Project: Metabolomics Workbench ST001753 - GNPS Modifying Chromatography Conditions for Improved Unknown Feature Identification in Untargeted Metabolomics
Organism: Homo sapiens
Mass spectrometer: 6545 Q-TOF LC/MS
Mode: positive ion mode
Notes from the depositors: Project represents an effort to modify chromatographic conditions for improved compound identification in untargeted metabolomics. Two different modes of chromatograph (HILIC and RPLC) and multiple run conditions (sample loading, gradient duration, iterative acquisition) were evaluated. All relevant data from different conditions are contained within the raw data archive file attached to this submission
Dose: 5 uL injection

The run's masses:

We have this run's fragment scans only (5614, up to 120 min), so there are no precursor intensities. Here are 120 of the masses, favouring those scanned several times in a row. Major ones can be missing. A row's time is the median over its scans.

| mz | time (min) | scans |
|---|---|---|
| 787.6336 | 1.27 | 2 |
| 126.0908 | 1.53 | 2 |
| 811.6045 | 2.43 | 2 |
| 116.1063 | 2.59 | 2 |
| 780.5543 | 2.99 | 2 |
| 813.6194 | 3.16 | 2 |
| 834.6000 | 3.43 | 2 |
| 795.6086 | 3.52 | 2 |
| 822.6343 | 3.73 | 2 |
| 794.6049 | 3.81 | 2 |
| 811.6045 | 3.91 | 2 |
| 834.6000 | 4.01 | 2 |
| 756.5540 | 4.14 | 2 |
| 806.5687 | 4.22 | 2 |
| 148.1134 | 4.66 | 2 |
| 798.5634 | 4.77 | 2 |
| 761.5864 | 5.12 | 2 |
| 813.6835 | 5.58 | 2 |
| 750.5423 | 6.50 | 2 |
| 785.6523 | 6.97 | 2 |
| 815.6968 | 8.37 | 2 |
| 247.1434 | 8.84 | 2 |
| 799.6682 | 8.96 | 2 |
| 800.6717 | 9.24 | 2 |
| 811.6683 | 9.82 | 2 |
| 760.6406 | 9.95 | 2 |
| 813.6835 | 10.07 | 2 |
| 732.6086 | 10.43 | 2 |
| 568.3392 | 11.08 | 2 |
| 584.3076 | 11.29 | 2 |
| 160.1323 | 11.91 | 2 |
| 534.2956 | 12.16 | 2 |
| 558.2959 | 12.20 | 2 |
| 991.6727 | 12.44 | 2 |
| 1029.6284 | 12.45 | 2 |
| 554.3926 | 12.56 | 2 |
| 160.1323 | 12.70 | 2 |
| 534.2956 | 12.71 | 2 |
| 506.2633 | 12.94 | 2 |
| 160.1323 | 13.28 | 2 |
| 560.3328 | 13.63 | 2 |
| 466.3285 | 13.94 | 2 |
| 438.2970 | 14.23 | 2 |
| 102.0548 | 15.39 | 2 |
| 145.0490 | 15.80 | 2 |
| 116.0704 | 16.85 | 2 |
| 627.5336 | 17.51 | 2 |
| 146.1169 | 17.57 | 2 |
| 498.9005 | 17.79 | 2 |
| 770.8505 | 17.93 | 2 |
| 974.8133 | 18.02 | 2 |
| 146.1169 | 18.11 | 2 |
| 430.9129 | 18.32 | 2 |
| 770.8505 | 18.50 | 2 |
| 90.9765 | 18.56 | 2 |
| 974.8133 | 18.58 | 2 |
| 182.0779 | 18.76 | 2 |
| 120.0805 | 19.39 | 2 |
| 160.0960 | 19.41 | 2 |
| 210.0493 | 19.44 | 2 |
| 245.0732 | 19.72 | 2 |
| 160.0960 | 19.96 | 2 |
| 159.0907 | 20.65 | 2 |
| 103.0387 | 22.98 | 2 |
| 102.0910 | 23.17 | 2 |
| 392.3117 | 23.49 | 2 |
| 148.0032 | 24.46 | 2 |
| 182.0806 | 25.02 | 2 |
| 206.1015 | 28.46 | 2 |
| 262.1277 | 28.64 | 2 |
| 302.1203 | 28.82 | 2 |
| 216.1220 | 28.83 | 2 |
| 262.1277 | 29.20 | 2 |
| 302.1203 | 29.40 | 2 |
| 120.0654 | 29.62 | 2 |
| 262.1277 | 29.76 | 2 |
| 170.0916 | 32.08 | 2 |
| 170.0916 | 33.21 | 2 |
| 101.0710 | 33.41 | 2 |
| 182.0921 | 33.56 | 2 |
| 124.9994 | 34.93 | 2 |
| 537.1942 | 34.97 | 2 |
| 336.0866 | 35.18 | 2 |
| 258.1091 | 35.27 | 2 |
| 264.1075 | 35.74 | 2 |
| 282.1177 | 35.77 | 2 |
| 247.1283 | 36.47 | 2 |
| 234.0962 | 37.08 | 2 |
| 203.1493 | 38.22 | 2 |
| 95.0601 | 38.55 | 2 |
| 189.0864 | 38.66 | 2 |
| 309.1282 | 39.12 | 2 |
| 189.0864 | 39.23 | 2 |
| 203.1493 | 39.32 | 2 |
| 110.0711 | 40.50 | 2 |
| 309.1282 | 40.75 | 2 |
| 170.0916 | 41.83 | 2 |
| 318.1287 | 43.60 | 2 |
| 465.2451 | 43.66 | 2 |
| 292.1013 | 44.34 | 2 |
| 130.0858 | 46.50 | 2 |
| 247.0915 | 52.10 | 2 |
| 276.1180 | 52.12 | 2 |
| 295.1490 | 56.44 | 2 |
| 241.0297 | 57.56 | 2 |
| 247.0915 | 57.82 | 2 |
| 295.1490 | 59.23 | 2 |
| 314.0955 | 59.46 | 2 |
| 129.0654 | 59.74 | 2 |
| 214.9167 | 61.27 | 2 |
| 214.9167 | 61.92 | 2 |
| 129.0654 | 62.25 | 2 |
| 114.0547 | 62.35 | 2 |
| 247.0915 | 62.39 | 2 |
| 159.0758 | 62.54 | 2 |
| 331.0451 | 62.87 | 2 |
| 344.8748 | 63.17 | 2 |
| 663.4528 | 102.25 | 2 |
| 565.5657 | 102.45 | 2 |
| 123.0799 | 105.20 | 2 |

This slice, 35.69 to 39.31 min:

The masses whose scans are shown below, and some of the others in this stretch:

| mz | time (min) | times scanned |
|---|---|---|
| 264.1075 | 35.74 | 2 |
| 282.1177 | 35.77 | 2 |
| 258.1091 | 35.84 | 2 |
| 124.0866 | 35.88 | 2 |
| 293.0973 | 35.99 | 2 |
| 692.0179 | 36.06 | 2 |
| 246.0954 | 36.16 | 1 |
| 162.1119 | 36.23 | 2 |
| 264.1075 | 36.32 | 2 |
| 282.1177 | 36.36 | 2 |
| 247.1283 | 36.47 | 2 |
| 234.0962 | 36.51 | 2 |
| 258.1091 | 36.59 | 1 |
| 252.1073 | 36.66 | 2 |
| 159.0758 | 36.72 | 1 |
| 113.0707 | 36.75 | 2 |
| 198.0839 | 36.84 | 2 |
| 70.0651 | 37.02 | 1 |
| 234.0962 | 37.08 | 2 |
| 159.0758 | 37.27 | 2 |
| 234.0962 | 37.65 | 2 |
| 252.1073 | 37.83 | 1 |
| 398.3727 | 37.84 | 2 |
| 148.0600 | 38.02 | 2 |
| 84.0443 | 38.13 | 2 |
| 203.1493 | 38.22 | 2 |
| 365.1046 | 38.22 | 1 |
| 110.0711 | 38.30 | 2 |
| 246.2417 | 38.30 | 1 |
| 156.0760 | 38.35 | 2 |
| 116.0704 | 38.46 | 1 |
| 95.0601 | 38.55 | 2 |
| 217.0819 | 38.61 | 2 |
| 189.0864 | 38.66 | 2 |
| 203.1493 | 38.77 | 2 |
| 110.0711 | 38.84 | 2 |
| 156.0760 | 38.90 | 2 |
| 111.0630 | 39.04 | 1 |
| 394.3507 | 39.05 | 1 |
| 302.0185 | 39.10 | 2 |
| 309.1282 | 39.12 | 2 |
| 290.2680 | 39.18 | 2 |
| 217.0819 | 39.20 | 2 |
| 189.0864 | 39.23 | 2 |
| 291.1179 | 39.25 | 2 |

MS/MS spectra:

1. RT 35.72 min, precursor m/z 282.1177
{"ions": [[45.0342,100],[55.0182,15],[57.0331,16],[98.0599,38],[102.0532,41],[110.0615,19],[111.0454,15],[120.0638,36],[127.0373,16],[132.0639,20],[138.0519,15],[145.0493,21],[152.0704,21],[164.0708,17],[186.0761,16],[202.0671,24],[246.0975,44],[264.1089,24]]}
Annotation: Likely formula C10H19NO8 ([M+H]+, ion C10H20NO8+).
Candidates for C10H19NO8 [M+H]+, with the chance of each:
  0.08 CC(O)C(NCC1(O)OCC(O)C(O)C1O)C(=O)O
  0.05 CC(O)C(NCC(=O)C(O)C(O)C(O)CO)C(=O)O
  0.87 not listed
Peak assignments:
  45.0342 = C2H5O+
  55.0182 = C3H3O+
  57.0331 = C3H5O+
  98.0599 = C5H8NO+
  145.0493 = C6H9O4+
  152.0704 = C8H10NO2+
  164.0708 = C9H10NO2+
  186.0761 = C8H12NO4+
  246.0975 = C10H16NO6+
  264.1089 = C10H18NO7+

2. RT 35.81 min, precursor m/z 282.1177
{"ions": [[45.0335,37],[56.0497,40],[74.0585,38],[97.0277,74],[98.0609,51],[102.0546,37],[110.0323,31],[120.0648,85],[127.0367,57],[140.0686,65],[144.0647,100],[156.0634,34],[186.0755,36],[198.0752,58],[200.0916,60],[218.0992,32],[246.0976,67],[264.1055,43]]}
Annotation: Likely formula C10H19NO8 ([M+H]+, ion C10H20NO8+).
Candidates for C10H19NO8 [M+H]+, with the chance of each:
  0.09 CC(O)C(NCC1(O)OCC(O)C(O)C1O)C(=O)O
  0.06 CC(O)C(NCC(=O)C(O)C(O)C(O)CO)C(=O)O
  0.06 CC(O)C(NC(C=O)C(O)C(O)C(O)CO)C(=O)O (in silico)
  0.04 N-(1-Deoxy-1-fructosyl)threonine, CC(O)C(NCC1(O)OC(CO)C(O)C1O)C(=O)O
  0.75 not listed
Peak assignments:
  45.0335 = C2H5O+
  56.0497 = C3H6N+
  97.0277 = C5H5O2+
  98.0609 = C5H8NO+
  102.0546 = C4H8NO2+
  120.0648 = C4H10NO3+
  144.0647 = C6H10NO3+
  186.0755 = C8H12NO4+
  198.0752 = C9H12NO4+
  200.0916 = C9H14NO4+
  246.0976 = C10H16NO6+
  264.1055 = C10H18NO7+

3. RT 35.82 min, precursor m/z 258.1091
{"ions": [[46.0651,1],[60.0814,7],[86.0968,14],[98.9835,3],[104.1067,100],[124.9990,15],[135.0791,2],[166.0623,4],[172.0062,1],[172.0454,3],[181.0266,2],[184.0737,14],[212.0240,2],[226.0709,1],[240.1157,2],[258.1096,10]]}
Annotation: Glycero-3-phosphocholine, C8H20NO6P, [M+H]+, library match (level 2). SMILES C[N+](C)(C)CCOP(=O)([O-])OCC(O)CO.
Peak assignments:
  60.0814 = C3H10N+
  86.0968 = C5H12N+
  98.9835 = H4O4P+
  104.1067 = C5H14NO+
  124.9990 = C2H6O4P+
  166.0623 = C5H13NO3P+
  184.0737 = C5H15NO4P+
  258.1096 = C8H21NO6P+ (precursor)

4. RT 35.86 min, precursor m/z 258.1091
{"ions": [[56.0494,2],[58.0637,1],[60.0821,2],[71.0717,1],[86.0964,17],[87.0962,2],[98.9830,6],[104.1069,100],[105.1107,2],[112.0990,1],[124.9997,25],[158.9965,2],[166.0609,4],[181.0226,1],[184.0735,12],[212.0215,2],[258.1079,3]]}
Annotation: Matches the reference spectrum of Glycero-3-phosphocholine. Formula C8H20NO6P, ion [M+H]+, structure C[N+](C)(C)CCOP(=O)([O-])OCC(O)CO.
Peak assignments:
  86.0964 = C5H12N+
  98.9830 = H4O4P+
  104.1069 = C5H14NO+
  124.9997 = C2H6O4P+
  184.0735 = C5H15NO4P+
  258.1079 = C8H21NO6P+ (precursor)

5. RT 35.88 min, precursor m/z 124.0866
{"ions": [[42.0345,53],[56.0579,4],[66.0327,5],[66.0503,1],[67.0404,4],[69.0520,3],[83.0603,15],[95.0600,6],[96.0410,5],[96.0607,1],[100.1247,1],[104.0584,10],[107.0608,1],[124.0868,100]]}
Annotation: Ion formula C6H10N3+; adduct and structure open.
Peak assignments:
  42.0345 = C2H4N+
  66.0327 = C4H4N+
  83.0603 = C4H7N2+
  95.0600 = C5H7N2+
  124.0868 = C6H10N3+ (precursor)

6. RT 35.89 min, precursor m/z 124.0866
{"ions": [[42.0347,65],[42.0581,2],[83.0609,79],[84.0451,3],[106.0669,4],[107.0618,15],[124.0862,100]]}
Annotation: Ion formula C6H10N3+; adduct and structure open. May be an in-source fragment.
Peak assignments:
  42.0347 = C2H4N+
  83.0609 = C4H7N2+
  124.0862 = C6H10N3+ (precursor)

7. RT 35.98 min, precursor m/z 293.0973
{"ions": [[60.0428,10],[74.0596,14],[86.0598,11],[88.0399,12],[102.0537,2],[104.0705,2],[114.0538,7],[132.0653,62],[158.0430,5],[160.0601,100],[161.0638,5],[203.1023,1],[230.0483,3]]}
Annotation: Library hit: EDTA; C10H16N2O8; [M+H]+; O=C(O)CN(CCN(CC(=O)O)CC(=O)O)CC(=O)O.
Peak assignments:
  74.0596 = C3H8NO+
  86.0598 = C4H8NO+
  88.0399 = C3H6NO2+
  102.0537 = C4H8NO2+
  104.0705 = C4H10NO2+
  114.0538 = C5H8NO2+
  132.0653 = C5H10NO3+
  160.0601 = C6H10NO4+ (piece *CCN(CC(=O)O)CC(=O)O)

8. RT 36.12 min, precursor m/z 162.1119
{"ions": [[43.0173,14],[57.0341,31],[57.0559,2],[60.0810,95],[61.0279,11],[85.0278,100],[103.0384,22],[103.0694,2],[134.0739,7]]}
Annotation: Ion formula C7H16NO3+; adduct and structure open. Likely class: Organonitrogen compounds.
Peak assignments:
  43.0173 = C2H3O+
  57.0341 = C3H5O+
  60.0810 = C3H10N+
  61.0279 = C2H5O2+
  85.0278 = C4H5O2+
  103.0384 = C4H7O3+

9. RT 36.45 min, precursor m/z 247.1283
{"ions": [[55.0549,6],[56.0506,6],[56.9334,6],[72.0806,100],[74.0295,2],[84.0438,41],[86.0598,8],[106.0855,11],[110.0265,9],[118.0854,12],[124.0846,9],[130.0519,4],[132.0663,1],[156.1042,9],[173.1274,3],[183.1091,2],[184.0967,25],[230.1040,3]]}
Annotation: Level 3: related to the [M+H]+ ion of gamma-Glutamylleucine, CC(C)CC(N=C(O)CCC(N)C(=O)O)C(=O)O, with -CH2 (-14.0157 Da). That gives C10H18N2O5 ([M+H]+). The link is tentative.
Peak assignments:
  56.0506 = C3H6N+
  72.0806 = C4H10N+
  84.0438 = C4H6NO+
  86.0598 = C4H8NO+
  118.0854 = C5H12NO2+
  184.0967 = C9H14NO3+

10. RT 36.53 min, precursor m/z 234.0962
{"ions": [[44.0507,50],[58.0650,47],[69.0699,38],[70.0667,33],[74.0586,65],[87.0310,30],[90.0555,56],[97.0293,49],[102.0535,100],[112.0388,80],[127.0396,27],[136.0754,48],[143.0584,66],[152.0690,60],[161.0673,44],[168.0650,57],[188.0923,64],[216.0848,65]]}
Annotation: Ion formula C9H16NO6+; adduct and structure open.
Candidates for C9H17NO7 [M+H-H2O]+, with the chance of each:
  0.08 CC(NC(C=O)C(O)C(O)C(O)CO)C(=O)O
  0.04 CC(NCC(=O)C(O)C(O)C(O)CO)C(=O)O
  0.88 not listed
Peak assignments:
  58.0650 = C3H8N+
  69.0699 = C5H9+
  90.0555 = C3H8NO2+
  97.0293 = C5H5O2+
  102.0535 = C4H8NO2+
  112.0388 = C5H6NO2+
  127.0396 = C6H7O3+
  136.0754 = C8H10NO+
  168.0650 = C8H10NO3+
  188.0923 = C8H14NO4+
  216.0848 = C9H14NO5+

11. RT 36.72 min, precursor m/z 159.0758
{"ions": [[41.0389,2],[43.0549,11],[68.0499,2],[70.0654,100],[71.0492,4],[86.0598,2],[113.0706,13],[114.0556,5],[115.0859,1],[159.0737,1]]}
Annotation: Likely formula C6H10N2O3 ([M+H]+, ion C6H11N2O3+).
Peak assignments:
  43.0549 = C3H7+
  70.0654 = C4H8N+
  71.0492 = C4H7O+
  113.0706 = C5H9N2O+
  114.0556 = C5H8NO2+

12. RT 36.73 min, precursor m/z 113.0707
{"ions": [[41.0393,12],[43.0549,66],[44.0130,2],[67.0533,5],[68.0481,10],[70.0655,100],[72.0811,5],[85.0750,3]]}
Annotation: Likely formula C5H8N2O ([M+H]+, ion C5H9N2O+).
Peak assignments:
  41.0393 = C3H5+
  43.0549 = C3H7+
  70.0655 = C4H8N+

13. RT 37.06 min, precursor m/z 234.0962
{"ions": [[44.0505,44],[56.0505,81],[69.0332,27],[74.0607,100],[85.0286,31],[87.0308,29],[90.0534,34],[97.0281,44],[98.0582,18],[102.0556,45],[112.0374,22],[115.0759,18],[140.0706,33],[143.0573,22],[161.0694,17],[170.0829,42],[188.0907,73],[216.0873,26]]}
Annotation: Ion formula C9H16NO6+; adduct and structure open.
Peak assignments:
  44.0505 = C2H6N+
  56.0505 = C3H6N+
  69.0332 = C4H5O+
  74.0607 = C3H8NO+
  85.0286 = C4H5O2+
  97.0281 = C5H5O2+
  102.0556 = C4H8NO2+
  115.0759 = C6H11O2+
  140.0706 = C7H10NO2+
  188.0907 = C8H14NO4+
  216.0873 = C9H14NO5+

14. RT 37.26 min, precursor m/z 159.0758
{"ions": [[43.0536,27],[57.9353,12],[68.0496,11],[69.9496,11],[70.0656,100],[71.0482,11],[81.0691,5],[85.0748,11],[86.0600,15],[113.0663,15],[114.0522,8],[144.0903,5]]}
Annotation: Likely formula C6H10N2O3 ([M+H]+, ion C6H11N2O3+).
Candidates for C6H10N2O3 [M+H]+, with the chance of each:
  0.06 6-methyl-2-oxo-1,3-diazinane-4-carboxylic acid, CC1CC(C(=O)O)NC(=O)N1
  0.04 2-oxo-1,3-diazepane-4-carboxylic acid, O=C1NCCCC(C(=O)O)N1
  0.90 not listed
Peak assignments:
  43.0536 = C3H7+
  68.0496 = C4H6N+
  70.0656 = C4H8N+
  71.0482 = C4H7O+
  85.0748 = C4H9N2+
  86.0600 = C4H8NO+

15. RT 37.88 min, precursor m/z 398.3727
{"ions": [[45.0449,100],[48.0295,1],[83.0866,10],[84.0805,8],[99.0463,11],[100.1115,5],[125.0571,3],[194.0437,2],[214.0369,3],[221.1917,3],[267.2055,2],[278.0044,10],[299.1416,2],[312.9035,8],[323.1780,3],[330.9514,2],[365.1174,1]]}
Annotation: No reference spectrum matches. Ranked ion formulas (unconfirmed): C23H48N3O2+, score 0.20. Small ions: 84.0805 C5H10N+.

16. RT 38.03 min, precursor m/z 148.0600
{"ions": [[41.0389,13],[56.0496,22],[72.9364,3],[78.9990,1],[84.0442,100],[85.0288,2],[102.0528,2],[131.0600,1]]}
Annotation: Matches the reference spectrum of glutamic acid. Formula C5H9NO4, ion [M+H]+, structure NC(CCC(=O)O)C(=O)O.
Peak assignments:
  41.0389 = C3H5+
  56.0496 = C3H6N+
  84.0442 = C4H6NO+
  85.0288 = C4H5O2+

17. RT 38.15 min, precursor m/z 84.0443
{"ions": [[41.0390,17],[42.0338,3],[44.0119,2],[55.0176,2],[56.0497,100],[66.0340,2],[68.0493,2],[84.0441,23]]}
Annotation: Ion formula C4H6NO+; adduct and structure open.
Peak assignments:
  41.0390 = C3H5+
  56.0497 = C3H6N+
  84.0441 = C4H6NO+ (precursor)

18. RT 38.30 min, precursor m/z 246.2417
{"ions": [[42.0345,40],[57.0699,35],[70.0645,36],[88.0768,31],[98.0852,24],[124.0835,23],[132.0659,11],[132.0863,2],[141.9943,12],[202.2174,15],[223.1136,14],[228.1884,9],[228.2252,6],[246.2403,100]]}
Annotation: Likely formula C14H31NO2 ([M+H]+, ion C14H32NO2+).

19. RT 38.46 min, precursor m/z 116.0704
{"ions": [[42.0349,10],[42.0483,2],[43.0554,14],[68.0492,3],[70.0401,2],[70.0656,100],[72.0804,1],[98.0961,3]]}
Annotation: Likely Proline, O=C(O)C1CCCN1 (C5H9NO2, [M+H]+).
Candidates for C5H9NO2 [M+H]+, with the chance of each:
  0.80 Proline, O=C(O)C1CCCN1
  0.20 not listed
Peak assignments:
  42.0349 = C2H4N+
  70.0656 = C4H8N+ pyrrolinium (proline/pyrrolidine immonium)

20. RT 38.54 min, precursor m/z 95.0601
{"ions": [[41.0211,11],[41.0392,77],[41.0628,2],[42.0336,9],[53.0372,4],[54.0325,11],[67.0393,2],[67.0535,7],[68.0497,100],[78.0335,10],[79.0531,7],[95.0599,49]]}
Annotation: Likely formula C5H6N2 ([M+H]+, ion C5H7N2+).
Peak assignments:
  41.0392 = C3H5+
  42.0336 = C2H4N+
  68.0497 = C4H6N+
  78.0335 = C5H4N+
  95.0599 = C5H7N2+ (precursor)

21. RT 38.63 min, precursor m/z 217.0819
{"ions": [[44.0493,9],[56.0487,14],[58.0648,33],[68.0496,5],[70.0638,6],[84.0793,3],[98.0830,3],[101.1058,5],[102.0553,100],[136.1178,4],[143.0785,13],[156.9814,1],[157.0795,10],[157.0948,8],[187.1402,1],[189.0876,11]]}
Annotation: Likely formula C8H12N2O5 ([M+H]+, ion C8H13N2O5+).
Candidates, with the chance of each:
  0.39 2-[4-(carboxymethyl)-3-oxopiperazin-1-yl]acetic acid, O=C(O)CN1CCN(CC(=O)O)C(=O)C1 as [M+H]+
  0.10 Ethylenediaminetriacetic acid, O=C(O)CNCCN(CC(=O)O)CC(=O)O as [M+H-H2O]+
  0.51 not listed
Peak assignments:
  44.0493 = C2H6N+
  56.0487 = C3H6N+
  58.0648 = C3H8N+
  68.0496 = C4H6N+
  70.0638 = C4H8N+
  102.0553 = C4H8NO2+
  189.0876 = C7H13N2O4+

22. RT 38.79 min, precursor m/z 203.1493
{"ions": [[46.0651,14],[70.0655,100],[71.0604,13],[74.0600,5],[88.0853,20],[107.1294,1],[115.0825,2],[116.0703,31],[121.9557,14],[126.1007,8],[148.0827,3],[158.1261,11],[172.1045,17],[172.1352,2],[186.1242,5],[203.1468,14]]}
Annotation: Likely formula C8H18N4O2 ([M+H]+, ion C8H19N4O2+). Likely class: Carboxylic acids and derivatives.
Peak assignments:
  46.0651 = C2H8N+
  70.0655 = C4H8N+
  71.0604 = C3H7N2+
  74.0600 = C3H8NO+
  116.0703 = C5H10NO2+
  186.1242 = C8H16N3O2+

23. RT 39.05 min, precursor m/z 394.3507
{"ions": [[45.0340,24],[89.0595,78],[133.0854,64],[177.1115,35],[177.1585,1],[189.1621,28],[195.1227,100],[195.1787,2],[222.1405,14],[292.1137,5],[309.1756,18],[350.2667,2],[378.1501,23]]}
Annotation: Likely formula C21H44O5 ([M+NH4]+, ion C21H48NO5+).
Candidates for C21H44O5 [M+NH4]+, with the chance of each:
  0.16 2-[2-[2-(2-tridecoxyethoxy)ethoxy]ethoxy]ethanol, CCCCCCCCCCCCCOCCOCCOCCOCCO
  0.03 CCCCCCCCCCCC(C)OCCOCCOCCOCCO (in silico)
  0.81 not listed
Peak assignments:
  45.0340 = C2H5O+
  189.1621 = C14H21+
  195.1227 = C8H19O5+

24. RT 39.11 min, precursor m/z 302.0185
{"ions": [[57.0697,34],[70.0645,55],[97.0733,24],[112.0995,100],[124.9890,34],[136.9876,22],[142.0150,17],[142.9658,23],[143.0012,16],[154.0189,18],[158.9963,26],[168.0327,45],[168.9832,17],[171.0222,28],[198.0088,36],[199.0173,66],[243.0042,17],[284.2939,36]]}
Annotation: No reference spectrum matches. Formula: undetermined. Small ions: 70.0645 C4H8N+, 57.0697 C4H9+. Often a marker: 70.0645 (proline immonium); isomers are possible.

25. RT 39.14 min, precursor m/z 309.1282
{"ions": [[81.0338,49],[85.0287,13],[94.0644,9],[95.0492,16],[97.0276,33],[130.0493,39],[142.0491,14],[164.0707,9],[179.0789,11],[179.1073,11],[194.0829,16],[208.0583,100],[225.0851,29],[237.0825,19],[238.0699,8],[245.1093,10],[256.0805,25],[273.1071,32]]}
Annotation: Ion formula probably C11H21N2O8+.
Peak assignments:
  81.0338 = C5H5O+
  85.0287 = C4H5O2+
  94.0644 = C6H8N+
  95.0492 = C6H7O+
  97.0276 = C5H5O2+
  130.0493 = C5H8NO3+
  142.0491 = C6H8NO3+
  164.0707 = C9H10NO2+
  225.0851 = C10H13N2O4+
  238.0699 = C11H12NO5+
  256.0805 = C11H14NO6+
  273.1071 = C11H17N2O6+

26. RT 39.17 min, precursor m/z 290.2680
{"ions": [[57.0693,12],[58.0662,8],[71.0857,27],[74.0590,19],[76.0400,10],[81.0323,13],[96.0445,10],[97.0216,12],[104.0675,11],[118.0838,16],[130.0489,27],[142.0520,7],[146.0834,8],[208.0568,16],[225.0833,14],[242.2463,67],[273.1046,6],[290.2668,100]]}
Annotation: Likely formula C16H35NO3 ([M+H]+, ion C16H36NO3+).
Peak assignments:
  57.0693 = C4H9+
  58.0662 = C3H8N+
  71.0857 = C5H11+
  74.0590 = C3H8NO+
  76.0400 = C2H6NO2+
  81.0323 = C5H5O+
  242.2463 = C15H32NO+
  290.2668 = C16H36NO3+ (precursor)

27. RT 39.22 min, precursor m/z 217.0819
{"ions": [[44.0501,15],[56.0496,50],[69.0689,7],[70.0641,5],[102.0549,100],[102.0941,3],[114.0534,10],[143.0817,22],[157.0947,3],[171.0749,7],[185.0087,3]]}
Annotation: Likely formula C8H12N2O5 ([M+H]+, ion C8H13N2O5+).
Candidates, with the chance of each:
  0.39 2-[4-(carboxymethyl)-3-oxopiperazin-1-yl]acetic acid, O=C(O)CN1CCN(CC(=O)O)C(=O)C1 as [M+H]+
  0.10 Ethylenediaminetriacetic acid, O=C(O)CNCCN(CC(=O)O)CC(=O)O as [M+H-H2O]+
  0.51 not listed
Peak assignments:
  44.0501 = C2H6N+
  56.0496 = C3H6N+
  69.0689 = C5H9+
  70.0641 = C4H8N+
  102.0549 = C4H8NO2+
  143.0817 = C6H11N2O2+
  171.0749 = C7H11N2O3+

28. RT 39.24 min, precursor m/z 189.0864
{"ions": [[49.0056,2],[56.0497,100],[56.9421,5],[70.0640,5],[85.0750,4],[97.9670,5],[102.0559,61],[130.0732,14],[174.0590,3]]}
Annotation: Likely formula C7H12N2O4 ([M+H]+, ion C7H13N2O4+).
Candidates for C7H12N2O4 [M+H]+, with the chance of each:
  0.14 2-[3-(carboxymethyl)imidazolidin-1-yl]acetic acid, O=C(O)CN1CCN(CC(=O)O)C1
  0.86 not listed
Peak assignments:
  56.0497 = C3H6N+
  70.0640 = C4H8N+
  102.0559 = C4H8NO2+

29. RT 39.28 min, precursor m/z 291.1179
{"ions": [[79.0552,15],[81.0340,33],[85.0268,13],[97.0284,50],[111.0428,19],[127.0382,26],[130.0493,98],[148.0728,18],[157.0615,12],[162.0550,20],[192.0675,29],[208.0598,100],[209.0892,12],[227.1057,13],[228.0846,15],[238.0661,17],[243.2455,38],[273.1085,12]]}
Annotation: Ion formula probably C11H19N2O7+.
Peak assignments:
  79.0552 = C6H7+
  81.0340 = C5H5O+
  97.0284 = C5H5O2+
  111.0428 = C6H7O2+
  127.0382 = C6H7O3+
  130.0493 = C5H8NO3+
  157.0615 = C6H9N2O3+
  162.0550 = C9H8NO2+
  208.0598 = C10H10NO4+
  228.0846 = C10H14NO5+
  273.1085 = C11H17N2O6+

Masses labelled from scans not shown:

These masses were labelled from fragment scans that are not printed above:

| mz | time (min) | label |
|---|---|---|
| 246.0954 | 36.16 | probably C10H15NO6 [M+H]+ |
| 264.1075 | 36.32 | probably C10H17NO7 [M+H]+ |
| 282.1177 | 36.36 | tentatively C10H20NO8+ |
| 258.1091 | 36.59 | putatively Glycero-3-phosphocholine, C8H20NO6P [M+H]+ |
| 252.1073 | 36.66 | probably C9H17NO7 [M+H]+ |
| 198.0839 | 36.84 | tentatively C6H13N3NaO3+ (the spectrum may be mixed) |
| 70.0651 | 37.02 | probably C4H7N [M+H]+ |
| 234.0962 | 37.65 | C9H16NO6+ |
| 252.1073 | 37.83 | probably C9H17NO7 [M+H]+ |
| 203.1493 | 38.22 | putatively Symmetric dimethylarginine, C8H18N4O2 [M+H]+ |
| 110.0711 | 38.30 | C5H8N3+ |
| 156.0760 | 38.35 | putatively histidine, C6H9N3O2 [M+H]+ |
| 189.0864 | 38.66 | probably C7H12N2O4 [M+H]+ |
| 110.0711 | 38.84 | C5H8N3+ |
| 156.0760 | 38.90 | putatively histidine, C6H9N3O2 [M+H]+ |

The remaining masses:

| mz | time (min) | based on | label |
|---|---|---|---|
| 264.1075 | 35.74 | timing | probably [M+H-H2O]+ of the molecule that gives 282.1177 (C10H19NO8) |
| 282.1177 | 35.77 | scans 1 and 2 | probably C10H19NO8 [M+H]+ |
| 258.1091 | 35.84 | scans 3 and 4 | putatively Glycero-3-phosphocholine, C8H20NO6P [M+H]+ |
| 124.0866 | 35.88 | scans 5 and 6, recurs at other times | C6H10N3+ (perhaps background, or a peak's tail) |
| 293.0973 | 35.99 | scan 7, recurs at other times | putatively EDTA, C10H16N2O8 [M+H]+, usually a lab contaminant (perhaps background, or a peak's tail) |
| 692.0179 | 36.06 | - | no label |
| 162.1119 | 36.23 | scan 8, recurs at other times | C7H16NO3+ (perhaps background, or a peak's tail) |
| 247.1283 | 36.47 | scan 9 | probably C10H18N2O5 [M+H]+ |
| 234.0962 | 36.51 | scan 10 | C9H16NO6+ |
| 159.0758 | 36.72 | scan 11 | probably C6H10N2O3 [M+H]+ |
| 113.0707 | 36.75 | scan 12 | probably C5H8N2O [M+H]+ |
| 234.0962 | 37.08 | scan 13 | C9H16NO6+ |
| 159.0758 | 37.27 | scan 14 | probably C6H10N2O3 [M+H]+ |
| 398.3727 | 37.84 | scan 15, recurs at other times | no label (perhaps background, or a peak's tail) |
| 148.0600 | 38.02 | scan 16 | putatively glutamic acid, C5H9NO4 [M+H]+ |
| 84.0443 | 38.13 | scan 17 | C4H6NO+ |
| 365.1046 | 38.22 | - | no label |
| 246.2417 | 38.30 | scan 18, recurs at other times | probably C14H31NO2 [M+H]+ (perhaps background, or a peak's tail) |
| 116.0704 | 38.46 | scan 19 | likely Proline, C5H9NO2 [M+H]+ |
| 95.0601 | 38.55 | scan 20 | probably C5H6N2 [M+H]+ |
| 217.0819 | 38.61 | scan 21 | probably C8H12N2O5 [M+H]+ |
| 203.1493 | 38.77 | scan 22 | probably C8H18N4O2 [M+H]+ |
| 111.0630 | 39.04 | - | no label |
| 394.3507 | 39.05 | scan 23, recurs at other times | probably C21H44O5 [M+NH4]+ (perhaps background, or a peak's tail) |
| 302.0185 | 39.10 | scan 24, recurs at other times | no label (perhaps background, or a peak's tail) |
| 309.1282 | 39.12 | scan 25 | tentatively C11H21N2O8+ |
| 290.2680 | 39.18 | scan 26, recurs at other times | probably C16H35NO3 [M+H]+ (perhaps background, or a peak's tail) |
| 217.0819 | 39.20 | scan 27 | probably C8H12N2O5 [M+H]+ |
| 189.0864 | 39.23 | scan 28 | probably C7H12N2O4 [M+H]+ |
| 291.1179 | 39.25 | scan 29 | tentatively C11H19N2O7+ |

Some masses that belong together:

- At 35.77 min, 2 masses probably come from one molecule, C10H19NO8: 282.1177 [M+H]+ and 264.1075 [M+H-H2O]+.